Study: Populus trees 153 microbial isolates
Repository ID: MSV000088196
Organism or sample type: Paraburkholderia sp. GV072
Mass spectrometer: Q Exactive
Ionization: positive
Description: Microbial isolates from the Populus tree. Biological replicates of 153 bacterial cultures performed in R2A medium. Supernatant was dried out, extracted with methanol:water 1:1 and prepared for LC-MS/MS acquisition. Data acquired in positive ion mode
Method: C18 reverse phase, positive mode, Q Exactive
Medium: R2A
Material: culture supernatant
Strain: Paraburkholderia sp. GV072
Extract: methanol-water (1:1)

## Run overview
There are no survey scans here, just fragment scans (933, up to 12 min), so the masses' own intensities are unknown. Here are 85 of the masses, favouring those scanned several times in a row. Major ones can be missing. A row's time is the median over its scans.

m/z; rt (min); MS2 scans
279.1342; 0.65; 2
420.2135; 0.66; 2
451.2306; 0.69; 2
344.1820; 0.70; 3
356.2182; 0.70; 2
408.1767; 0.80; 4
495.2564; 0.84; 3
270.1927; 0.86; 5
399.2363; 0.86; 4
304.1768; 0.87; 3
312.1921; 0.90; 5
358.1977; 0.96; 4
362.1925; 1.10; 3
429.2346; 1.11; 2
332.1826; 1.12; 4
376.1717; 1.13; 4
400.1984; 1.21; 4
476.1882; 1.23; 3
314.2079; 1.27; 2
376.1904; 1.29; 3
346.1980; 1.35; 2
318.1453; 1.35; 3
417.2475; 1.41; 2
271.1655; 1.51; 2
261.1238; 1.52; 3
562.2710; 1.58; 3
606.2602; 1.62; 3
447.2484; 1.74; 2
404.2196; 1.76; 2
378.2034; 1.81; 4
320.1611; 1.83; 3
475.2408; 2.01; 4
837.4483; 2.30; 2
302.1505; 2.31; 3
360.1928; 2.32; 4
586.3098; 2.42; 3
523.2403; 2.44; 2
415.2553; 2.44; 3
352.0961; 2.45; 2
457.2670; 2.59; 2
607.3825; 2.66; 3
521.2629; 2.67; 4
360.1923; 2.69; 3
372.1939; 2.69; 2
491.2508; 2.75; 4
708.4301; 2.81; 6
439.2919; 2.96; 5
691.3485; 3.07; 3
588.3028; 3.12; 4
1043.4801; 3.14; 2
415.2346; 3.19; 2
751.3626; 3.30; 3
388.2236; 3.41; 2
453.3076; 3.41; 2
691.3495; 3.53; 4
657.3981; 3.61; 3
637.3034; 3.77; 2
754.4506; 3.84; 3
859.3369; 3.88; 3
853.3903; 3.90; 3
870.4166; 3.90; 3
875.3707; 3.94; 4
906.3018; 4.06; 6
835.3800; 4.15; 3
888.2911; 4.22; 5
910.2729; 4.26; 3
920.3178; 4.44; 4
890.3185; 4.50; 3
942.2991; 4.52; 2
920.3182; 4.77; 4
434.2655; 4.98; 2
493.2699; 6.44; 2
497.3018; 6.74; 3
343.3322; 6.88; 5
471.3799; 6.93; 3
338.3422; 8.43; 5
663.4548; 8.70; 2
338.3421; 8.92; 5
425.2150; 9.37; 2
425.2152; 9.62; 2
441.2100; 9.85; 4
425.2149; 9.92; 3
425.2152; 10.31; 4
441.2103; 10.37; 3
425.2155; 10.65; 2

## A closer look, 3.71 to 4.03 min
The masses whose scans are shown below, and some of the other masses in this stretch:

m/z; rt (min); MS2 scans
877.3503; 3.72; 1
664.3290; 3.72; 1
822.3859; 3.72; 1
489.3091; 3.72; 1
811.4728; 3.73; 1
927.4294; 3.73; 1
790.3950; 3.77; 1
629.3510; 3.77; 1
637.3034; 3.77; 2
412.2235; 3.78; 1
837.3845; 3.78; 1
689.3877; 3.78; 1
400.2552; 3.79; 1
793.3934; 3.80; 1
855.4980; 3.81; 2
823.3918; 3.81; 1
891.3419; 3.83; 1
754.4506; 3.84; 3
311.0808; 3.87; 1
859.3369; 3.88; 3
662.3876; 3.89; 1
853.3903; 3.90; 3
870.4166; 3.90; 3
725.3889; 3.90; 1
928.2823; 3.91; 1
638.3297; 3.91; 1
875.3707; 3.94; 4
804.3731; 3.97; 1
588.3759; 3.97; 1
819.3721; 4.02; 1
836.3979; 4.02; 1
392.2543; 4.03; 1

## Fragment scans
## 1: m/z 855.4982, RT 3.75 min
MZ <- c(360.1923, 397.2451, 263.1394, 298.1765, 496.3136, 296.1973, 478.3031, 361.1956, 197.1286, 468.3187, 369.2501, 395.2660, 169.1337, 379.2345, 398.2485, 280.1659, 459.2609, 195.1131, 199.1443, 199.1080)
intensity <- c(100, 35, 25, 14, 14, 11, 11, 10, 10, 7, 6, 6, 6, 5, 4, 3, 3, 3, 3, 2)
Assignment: Tentatively CC(C)C(NC(=O)C(NC(=O)C1CCCN1C(=O)C(N)C(C)O)C(C)C)C(=O)NC(C(=O)N1CCCC1C(=O)N1CCCC1C(=O)NC(Cc1ccccc1)C(=O)O)C(C)C or a related isomer (C43H66N8O10, [M+H]+). Class: Polypeptides.
Assigned peaks: 169.1337: C9H17N2O+ | 197.1286: C10H17N2O2+ | 263.1394: C14H19N2O3+ | 296.1973: C15H26N3O3+ | 298.1765: C14H24N3O4+ | 360.1923: C19H26N3O4+ | 369.2501: C18H33N4O4+ | 379.2345: C19H31N4O4+ | 397.2451: C19H33N4O5+

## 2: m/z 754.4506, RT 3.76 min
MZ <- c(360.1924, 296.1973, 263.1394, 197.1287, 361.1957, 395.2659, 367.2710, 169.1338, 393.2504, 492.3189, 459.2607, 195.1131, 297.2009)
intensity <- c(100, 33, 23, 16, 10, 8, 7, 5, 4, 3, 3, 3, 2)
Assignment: C39H60N7O8+; most likely C39H59N7O8 as [M+H]+. No structure assigned. Class: Polypeptides.
Assigned peaks: 169.1338: C9H17N2O+ | 197.1287: C10H17N2O2+ | 263.1394: C14H19N2O3+ | 296.1973: C15H26N3O3+ | 360.1924: C19H26N3O4+ | 367.2710: C19H35N4O3+ | 395.2659: C20H35N4O4+
Candidates for C39H59N7O8 [M+H]+, with the chance of each: CC(C)C(N)C(=O)N1CCCC1C(=O)NC(C(=O)NC(C(=O)N1CCCC1C(=O)N1CCCC1C(=O)NC(Cc1ccccc1)C(=O)O)C(C)C)C(C)C (in silico) 12% | something else 88%

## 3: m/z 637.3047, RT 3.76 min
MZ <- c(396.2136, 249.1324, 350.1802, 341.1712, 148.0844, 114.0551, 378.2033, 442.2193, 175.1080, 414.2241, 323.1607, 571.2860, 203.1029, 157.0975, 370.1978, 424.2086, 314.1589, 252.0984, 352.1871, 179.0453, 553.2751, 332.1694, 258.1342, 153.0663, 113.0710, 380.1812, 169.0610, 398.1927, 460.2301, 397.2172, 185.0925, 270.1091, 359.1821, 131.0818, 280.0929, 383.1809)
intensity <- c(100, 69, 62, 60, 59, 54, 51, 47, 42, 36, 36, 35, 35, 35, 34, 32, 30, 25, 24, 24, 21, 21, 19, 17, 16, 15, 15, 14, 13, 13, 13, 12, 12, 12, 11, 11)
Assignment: Tentative formulas, best first: C25H45N6O13+ 0.10; C31H43F2N4O8+ 0.08. Small ions: 169.0610 C7H9N2O3+, 157.0975 C7H13N2O2+, 153.0663 C7H9N2O2+, 131.0818 C5H11N2O2+, 114.0551 C5H8NO2+, 113.0710 C5H9N2O+.

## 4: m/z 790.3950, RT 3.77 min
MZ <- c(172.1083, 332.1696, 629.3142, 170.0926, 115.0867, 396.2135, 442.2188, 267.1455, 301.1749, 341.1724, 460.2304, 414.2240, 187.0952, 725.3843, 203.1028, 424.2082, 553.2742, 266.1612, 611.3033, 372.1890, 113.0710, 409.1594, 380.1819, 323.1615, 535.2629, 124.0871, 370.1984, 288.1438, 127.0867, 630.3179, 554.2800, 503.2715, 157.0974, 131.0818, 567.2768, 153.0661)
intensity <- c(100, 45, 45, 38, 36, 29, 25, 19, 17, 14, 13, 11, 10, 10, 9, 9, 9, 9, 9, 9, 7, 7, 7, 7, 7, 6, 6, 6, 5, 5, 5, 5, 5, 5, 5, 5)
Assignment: Small ions: 172.1083 C7H14N3O2+, 170.0926 C7H12N3O2+, 157.0974 C7H13N2O2+, 127.0867 C6H11N2O+, 124.0871 C6H10N3+, 115.0867 C5H11N2O+, 113.0710 C5H9N2O+.

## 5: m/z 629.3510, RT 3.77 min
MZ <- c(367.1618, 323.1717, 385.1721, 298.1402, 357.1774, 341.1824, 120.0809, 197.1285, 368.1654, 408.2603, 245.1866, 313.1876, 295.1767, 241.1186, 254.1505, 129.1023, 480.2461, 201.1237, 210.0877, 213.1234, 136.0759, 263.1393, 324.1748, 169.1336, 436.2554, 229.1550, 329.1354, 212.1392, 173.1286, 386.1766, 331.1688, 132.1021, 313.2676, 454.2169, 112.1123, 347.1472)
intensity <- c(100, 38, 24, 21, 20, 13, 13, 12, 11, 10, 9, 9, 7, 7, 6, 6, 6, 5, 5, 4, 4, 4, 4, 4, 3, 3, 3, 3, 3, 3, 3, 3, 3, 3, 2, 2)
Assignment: Best ion formula, uncertain: C28H49N6O10+.
Assigned peaks: 136.0759: C8H10NO+ | 169.1336: C9H17N2O+ | 197.1285: C10H17N2O2+ | 201.1237: C9H17N2O3+ | 210.0877: C9H12N3O3+ | 213.1234: C10H17N2O3+ | 241.1186: C11H17N2O4+ | 245.1866: C12H25N2O3+ | 254.1505: C12H20N3O3+ | 263.1393: C14H19N2O3+ | 295.1767: C14H23N4O3+ | 298.1402: C13H20N3O5+ | 313.1876: C14H25N4O4+ | 323.1717: C15H23N4O4+ | 341.1824: C15H25N4O5+ | 357.1774: C15H25N4O6+ | 367.1618: C16H23N4O6+ | 385.1721: C16H25N4O7+ | 480.2461: C22H34N5O7+

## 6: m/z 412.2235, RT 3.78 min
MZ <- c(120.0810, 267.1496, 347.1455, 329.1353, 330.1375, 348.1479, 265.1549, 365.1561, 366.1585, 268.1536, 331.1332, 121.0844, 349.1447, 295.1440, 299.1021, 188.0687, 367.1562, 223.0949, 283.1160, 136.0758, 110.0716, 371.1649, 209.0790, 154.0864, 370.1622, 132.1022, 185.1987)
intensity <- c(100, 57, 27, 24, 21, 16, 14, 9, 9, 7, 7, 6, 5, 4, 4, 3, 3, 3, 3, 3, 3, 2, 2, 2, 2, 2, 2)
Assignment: Tentatively Phe-Phe-Val, CC(C)C(NC(=O)C(Cc1ccccc1)NC(=O)C(N)Cc1ccccc1)C(=O)O or a related isomer (C23H29N3O4, [M+H]+). Class: Carboxylic acids and derivatives.
Assigned peaks: 265.1549: C14H21N2O3+ | 267.1496: C17H19N2O+ | 330.1375: C21H18N2O2+• | 348.1479: C21H20N2O3+•

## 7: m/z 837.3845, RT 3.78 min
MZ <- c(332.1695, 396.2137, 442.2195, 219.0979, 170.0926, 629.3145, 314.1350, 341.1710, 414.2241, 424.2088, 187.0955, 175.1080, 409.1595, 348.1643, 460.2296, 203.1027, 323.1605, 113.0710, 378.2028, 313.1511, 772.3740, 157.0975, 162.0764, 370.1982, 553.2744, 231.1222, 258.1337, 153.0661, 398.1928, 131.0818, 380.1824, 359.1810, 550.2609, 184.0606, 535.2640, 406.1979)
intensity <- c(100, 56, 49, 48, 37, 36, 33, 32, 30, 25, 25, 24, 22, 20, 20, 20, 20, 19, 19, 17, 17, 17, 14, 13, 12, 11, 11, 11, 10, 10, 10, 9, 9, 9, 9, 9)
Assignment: Small ions: 170.0926 C7H12N3O2+, 162.0764 C6H12NO4+, 157.0975 C7H13N2O2+, 153.0661 C7H9N2O2+, 131.0818 C5H11N2O2+, 113.0710 C5H9N2O+.

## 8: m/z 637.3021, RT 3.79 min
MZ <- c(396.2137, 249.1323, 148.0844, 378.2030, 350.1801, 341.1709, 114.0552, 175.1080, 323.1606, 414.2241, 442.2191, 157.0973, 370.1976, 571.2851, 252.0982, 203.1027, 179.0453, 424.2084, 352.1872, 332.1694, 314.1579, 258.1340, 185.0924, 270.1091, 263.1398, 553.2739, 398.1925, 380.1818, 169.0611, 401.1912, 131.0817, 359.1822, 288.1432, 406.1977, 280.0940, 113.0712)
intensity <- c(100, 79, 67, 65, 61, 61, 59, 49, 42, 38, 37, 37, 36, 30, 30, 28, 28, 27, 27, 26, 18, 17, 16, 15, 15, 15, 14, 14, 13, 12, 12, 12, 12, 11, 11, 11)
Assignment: Small ions: 169.0611 C7H9N2O3+, 157.0973 C7H13N2O2+, 131.0817 C5H11N2O2+, 114.0552 C5H8NO2+, 113.0712 C5H9N2O+.

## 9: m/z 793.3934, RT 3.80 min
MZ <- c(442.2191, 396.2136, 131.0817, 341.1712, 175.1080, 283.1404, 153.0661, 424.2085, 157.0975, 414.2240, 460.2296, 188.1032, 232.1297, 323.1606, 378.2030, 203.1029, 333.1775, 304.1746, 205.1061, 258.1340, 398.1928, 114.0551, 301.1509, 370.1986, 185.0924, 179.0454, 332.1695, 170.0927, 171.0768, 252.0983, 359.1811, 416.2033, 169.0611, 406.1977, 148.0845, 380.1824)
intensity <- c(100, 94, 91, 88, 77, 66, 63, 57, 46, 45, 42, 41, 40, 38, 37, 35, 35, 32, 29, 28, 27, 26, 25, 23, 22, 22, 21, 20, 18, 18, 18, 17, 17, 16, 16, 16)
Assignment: Small ions: 171.0768 C7H11N2O3+, 170.0927 C7H12N3O2+, 169.0611 C7H9N2O3+, 157.0975 C7H13N2O2+, 153.0661 C7H9N2O2+, 131.0817 C5H11N2O2+, 114.0551 C5H8NO2+.

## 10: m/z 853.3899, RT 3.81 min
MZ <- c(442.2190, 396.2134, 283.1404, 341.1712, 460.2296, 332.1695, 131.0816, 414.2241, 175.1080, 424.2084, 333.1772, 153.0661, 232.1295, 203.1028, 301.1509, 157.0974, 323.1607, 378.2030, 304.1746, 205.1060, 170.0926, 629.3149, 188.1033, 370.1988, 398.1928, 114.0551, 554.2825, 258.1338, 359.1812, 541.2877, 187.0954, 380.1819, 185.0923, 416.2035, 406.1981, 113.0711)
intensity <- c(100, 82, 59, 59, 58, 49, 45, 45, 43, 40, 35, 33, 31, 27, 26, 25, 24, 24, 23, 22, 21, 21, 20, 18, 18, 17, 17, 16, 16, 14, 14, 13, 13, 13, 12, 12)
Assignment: Best ion formula, uncertain: C32H57N10O17+.
Assigned peaks: 113.0711: C5H9N2O+ | 114.0551: C5H8NO2+ | 131.0816: C5H11N2O2+ | 153.0661: C7H9N2O2+ | 157.0974: C7H13N2O2+ | 170.0926: C7H12N3O2+ | 175.1080: C7H15N2O3+ | 185.0923: C8H13N2O3+ | 188.1033: C7H14N3O3+ | 203.1028: C8H15N2O4+ | 232.1295: C9H18N3O4+ | 258.1338: C12H20NO5+ | 283.1404: C12H19N4O4+ | 301.1509: C12H21N4O5+ | 323.1607: C16H23N2O5+ | 332.1695: C13H24N4O6+• | 333.1772: C13H25N4O6+ | 341.1712: C16H25N2O6+ | 359.1812: C16H27N2O7+ | 378.2030: C19H28N3O5+ | 380.1819: C18H26N3O6+ | 396.2134: C19H30N3O6+ | 398.1928: C18H28N3O7+ | 414.2241: C19H32N3O7+ | 424.2084: C20H30N3O7+
Candidates for C32H56N10O17 [M+H]+, with the chance of each: Gramibactin B, CCCCCCCC(=O)NC(C(=O)NC(C(=O)NC(C(=O)NC(CCC[N+]([O-])=NO)C(=O)NCC(=O)NC(CCC[N+]([O-])=NO)C(=O)O)C(C)O)C(C)O)C(O)C(=O)O 16% | something else 84%

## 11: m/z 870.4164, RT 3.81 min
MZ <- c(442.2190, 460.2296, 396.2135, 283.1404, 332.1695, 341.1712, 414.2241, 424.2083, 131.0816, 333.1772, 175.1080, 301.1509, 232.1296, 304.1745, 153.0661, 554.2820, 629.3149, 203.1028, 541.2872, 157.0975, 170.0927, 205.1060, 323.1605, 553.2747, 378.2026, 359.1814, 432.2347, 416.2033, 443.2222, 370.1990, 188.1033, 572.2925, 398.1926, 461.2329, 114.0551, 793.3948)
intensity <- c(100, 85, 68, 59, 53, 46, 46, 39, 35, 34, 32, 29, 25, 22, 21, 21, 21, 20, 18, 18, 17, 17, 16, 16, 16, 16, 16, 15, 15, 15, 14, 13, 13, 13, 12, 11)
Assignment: Small ions: 170.0927 C7H12N3O2+, 157.0975 C7H13N2O2+, 153.0661 C7H9N2O2+, 131.0816 C5H11N2O2+, 114.0551 C5H8NO2+.

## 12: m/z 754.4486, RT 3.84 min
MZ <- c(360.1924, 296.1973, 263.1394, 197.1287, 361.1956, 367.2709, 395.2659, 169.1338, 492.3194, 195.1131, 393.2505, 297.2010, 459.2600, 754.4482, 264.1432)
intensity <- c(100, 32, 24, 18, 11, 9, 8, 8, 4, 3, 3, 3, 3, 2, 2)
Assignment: C39H60N7O8+; most likely C39H59N7O8 as [M+H]+. No structure assigned. Class: Polypeptides.
Assigned peaks: 169.1338: C9H17N2O+ | 197.1287: C10H17N2O2+ | 263.1394: C14H19N2O3+ | 296.1973: C15H26N3O3+ | 360.1924: C19H26N3O4+ | 367.2709: C19H35N4O3+ | 395.2659: C20H35N4O4+ | 754.4482: C39H60N7O8+ (precursor)
Candidates for C39H59N7O8 [M+H]+, with the chance of each: CC(C)C(N)C(=O)N1CCCC1C(=O)NC(C(=O)NC(C(=O)N1CCCC1C(=O)N1CCCC1C(=O)NC(Cc1ccccc1)C(=O)O)C(C)C)C(C)C (in silico) 12% | something else 88%

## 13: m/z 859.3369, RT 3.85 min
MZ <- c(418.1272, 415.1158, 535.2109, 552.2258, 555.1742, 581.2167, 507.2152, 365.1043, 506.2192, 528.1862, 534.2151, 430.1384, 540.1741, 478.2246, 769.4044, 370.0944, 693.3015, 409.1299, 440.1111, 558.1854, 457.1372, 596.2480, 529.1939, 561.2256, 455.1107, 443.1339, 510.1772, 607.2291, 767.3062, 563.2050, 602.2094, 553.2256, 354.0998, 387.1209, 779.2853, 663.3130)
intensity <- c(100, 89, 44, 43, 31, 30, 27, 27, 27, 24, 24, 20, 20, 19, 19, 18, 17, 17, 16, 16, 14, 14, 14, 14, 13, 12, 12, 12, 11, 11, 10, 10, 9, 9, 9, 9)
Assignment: No confident match or formula.

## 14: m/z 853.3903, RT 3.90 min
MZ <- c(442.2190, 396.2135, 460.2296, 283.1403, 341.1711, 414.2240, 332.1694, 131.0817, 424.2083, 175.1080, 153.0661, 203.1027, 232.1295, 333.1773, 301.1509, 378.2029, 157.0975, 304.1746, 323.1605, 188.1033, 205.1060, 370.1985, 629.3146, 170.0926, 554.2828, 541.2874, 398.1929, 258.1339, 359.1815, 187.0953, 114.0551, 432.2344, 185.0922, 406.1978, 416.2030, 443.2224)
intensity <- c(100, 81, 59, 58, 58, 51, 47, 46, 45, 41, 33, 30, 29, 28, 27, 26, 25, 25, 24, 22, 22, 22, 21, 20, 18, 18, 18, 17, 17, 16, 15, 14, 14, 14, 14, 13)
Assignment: Best ion formula, uncertain: C32H57N10O17+.
Assigned peaks: 114.0551: C5H8NO2+ | 131.0817: C5H11N2O2+ | 153.0661: C7H9N2O2+ | 157.0975: C7H13N2O2+ | 170.0926: C7H12N3O2+ | 175.1080: C7H15N2O3+ | 185.0922: C8H13N2O3+ | 188.1033: C7H14N3O3+ | 203.1027: C8H15N2O4+ | 232.1295: C9H18N3O4+ | 258.1339: C12H20NO5+ | 283.1403: C12H19N4O4+ | 301.1509: C12H21N4O5+ | 323.1605: C16H23N2O5+ | 332.1694: C13H24N4O6+• | 333.1773: C13H25N4O6+ | 341.1711: C16H25N2O6+ | 359.1815: C16H27N2O7+ | 378.2029: C19H28N3O5+ | 396.2135: C19H30N3O6+ | 406.1978: C20H28N3O6+ | 414.2240: C19H32N3O7+ | 416.2030: C18H30N3O8+ | 424.2083: C20H30N3O7+ | 432.2344: C19H34N3O8+ | 442.2190: C20H32N3O8+
Candidates for C32H56N10O17 [M+H]+, with the chance of each: Gramibactin B, CCCCCCCC(=O)NC(C(=O)NC(C(=O)NC(C(=O)NC(CCC[N+]([O-])=NO)C(=O)NCC(=O)NC(CCC[N+]([O-])=NO)C(=O)O)C(C)O)C(C)O)C(O)C(=O)O 16% | something else 84%

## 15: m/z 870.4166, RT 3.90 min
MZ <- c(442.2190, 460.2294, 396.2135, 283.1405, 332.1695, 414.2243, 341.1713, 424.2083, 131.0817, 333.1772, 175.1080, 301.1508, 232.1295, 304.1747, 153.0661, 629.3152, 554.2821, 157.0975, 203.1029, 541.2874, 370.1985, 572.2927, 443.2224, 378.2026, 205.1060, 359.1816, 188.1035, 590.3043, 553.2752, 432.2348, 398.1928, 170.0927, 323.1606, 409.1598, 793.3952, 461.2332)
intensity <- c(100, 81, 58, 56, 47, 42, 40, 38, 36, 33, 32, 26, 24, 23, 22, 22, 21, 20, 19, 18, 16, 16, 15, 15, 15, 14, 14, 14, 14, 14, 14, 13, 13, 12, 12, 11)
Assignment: Small ions: 170.0927 C7H12N3O2+, 157.0975 C7H13N2O2+, 153.0661 C7H9N2O2+, 131.0817 C5H11N2O2+.

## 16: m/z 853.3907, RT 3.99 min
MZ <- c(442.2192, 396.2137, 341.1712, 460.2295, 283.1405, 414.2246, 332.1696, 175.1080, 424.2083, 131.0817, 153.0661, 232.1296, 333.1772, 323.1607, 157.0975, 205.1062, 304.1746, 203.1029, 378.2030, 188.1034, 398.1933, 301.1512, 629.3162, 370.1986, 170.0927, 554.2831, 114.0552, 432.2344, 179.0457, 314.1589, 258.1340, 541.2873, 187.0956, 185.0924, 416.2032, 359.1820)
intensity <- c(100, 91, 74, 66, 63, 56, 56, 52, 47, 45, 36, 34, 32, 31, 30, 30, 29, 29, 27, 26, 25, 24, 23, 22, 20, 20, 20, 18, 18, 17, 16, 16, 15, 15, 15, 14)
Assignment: Best ion formula, uncertain: C32H57N10O17+.
Assigned peaks: 114.0552: C5H8NO2+ | 131.0817: C5H11N2O2+ | 153.0661: C7H9N2O2+ | 157.0975: C7H13N2O2+ | 170.0927: C7H12N3O2+ | 175.1080: C7H15N2O3+ | 179.0457: C8H7N2O3+ | 185.0924: C8H13N2O3+ | 188.1034: C7H14N3O3+ | 203.1029: C8H15N2O4+ | 232.1296: C9H18N3O4+ | 258.1340: C12H20NO5+ | 283.1405: C12H19N4O4+ | 301.1512: C12H21N4O5+ | 314.1589: C13H22N4O5+• | 323.1607: C16H23N2O5+ | 332.1696: C13H24N4O6+• | 333.1772: C13H25N4O6+ | 341.1712: C16H25N2O6+ | 378.2030: C19H28N3O5+ | 416.2032: C18H30N3O8+ | 424.2083: C20H30N3O7+ | 432.2344: C19H34N3O8+ | 460.2295: C20H34N3O9+ | 554.2831: C25H40N5O9+
Candidates for C32H56N10O17 [M+H]+, with the chance of each: Gramibactin B, CCCCCCCC(=O)NC(C(=O)NC(C(=O)NC(C(=O)NC(CCC[N+]([O-])=NO)C(=O)NCC(=O)NC(CCC[N+]([O-])=NO)C(=O)O)C(C)O)C(C)O)C(O)C(=O)O 16% | something else 84%

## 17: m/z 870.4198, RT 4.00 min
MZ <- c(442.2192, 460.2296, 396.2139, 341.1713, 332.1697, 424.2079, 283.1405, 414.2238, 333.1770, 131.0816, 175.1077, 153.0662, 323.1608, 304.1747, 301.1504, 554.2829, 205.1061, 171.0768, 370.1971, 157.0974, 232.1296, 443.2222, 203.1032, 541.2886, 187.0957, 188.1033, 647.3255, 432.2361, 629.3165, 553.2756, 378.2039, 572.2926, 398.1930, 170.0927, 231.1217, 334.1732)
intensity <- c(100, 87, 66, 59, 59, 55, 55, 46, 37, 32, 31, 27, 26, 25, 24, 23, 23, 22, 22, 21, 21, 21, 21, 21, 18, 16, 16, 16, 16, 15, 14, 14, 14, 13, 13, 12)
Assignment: Small ions: 171.0768 C7H11N2O3+, 170.0927 C7H12N3O2+, 157.0974 C7H13N2O2+, 153.0662 C7H9N2O2+, 131.0816 C5H11N2O2+.

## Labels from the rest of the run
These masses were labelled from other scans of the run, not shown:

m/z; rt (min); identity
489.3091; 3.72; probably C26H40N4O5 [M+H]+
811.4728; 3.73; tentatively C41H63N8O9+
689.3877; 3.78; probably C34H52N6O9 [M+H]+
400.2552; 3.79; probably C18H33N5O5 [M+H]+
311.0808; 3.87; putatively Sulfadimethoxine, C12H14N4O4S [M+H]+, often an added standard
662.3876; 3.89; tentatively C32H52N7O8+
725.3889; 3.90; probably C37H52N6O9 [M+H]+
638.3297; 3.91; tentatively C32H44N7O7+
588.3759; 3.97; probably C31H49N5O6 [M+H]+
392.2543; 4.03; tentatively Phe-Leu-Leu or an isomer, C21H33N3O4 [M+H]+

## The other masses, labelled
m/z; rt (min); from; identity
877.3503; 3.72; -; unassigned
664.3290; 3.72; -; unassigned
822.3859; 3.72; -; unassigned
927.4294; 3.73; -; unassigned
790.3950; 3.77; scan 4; unassigned
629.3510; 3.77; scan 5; tentatively C28H49N6O10+
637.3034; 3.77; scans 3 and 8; unassigned
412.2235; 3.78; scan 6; tentatively Phe-Phe-Val or an isomer, C23H29N3O4 [M+H]+
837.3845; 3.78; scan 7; unassigned
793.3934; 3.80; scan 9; unassigned
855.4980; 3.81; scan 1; tentatively CC(C)C(NC(=O)C(NC(=O)C1CCCN1C(=O)C(N)C(C)O)C(C)C)C(=O)NC(C(=O)N1CCCC1C(=O)N1CCCC1C(=O)NC(Cc1ccccc1)C(=O)O)C(C)C or an isomer, C43H66N8O10 [M+H]+
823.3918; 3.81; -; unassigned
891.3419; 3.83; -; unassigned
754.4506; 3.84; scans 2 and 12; probably C39H59N7O8 [M+H]+
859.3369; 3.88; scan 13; unassigned
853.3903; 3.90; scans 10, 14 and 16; tentatively C32H57N10O17+
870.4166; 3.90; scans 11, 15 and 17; unassigned
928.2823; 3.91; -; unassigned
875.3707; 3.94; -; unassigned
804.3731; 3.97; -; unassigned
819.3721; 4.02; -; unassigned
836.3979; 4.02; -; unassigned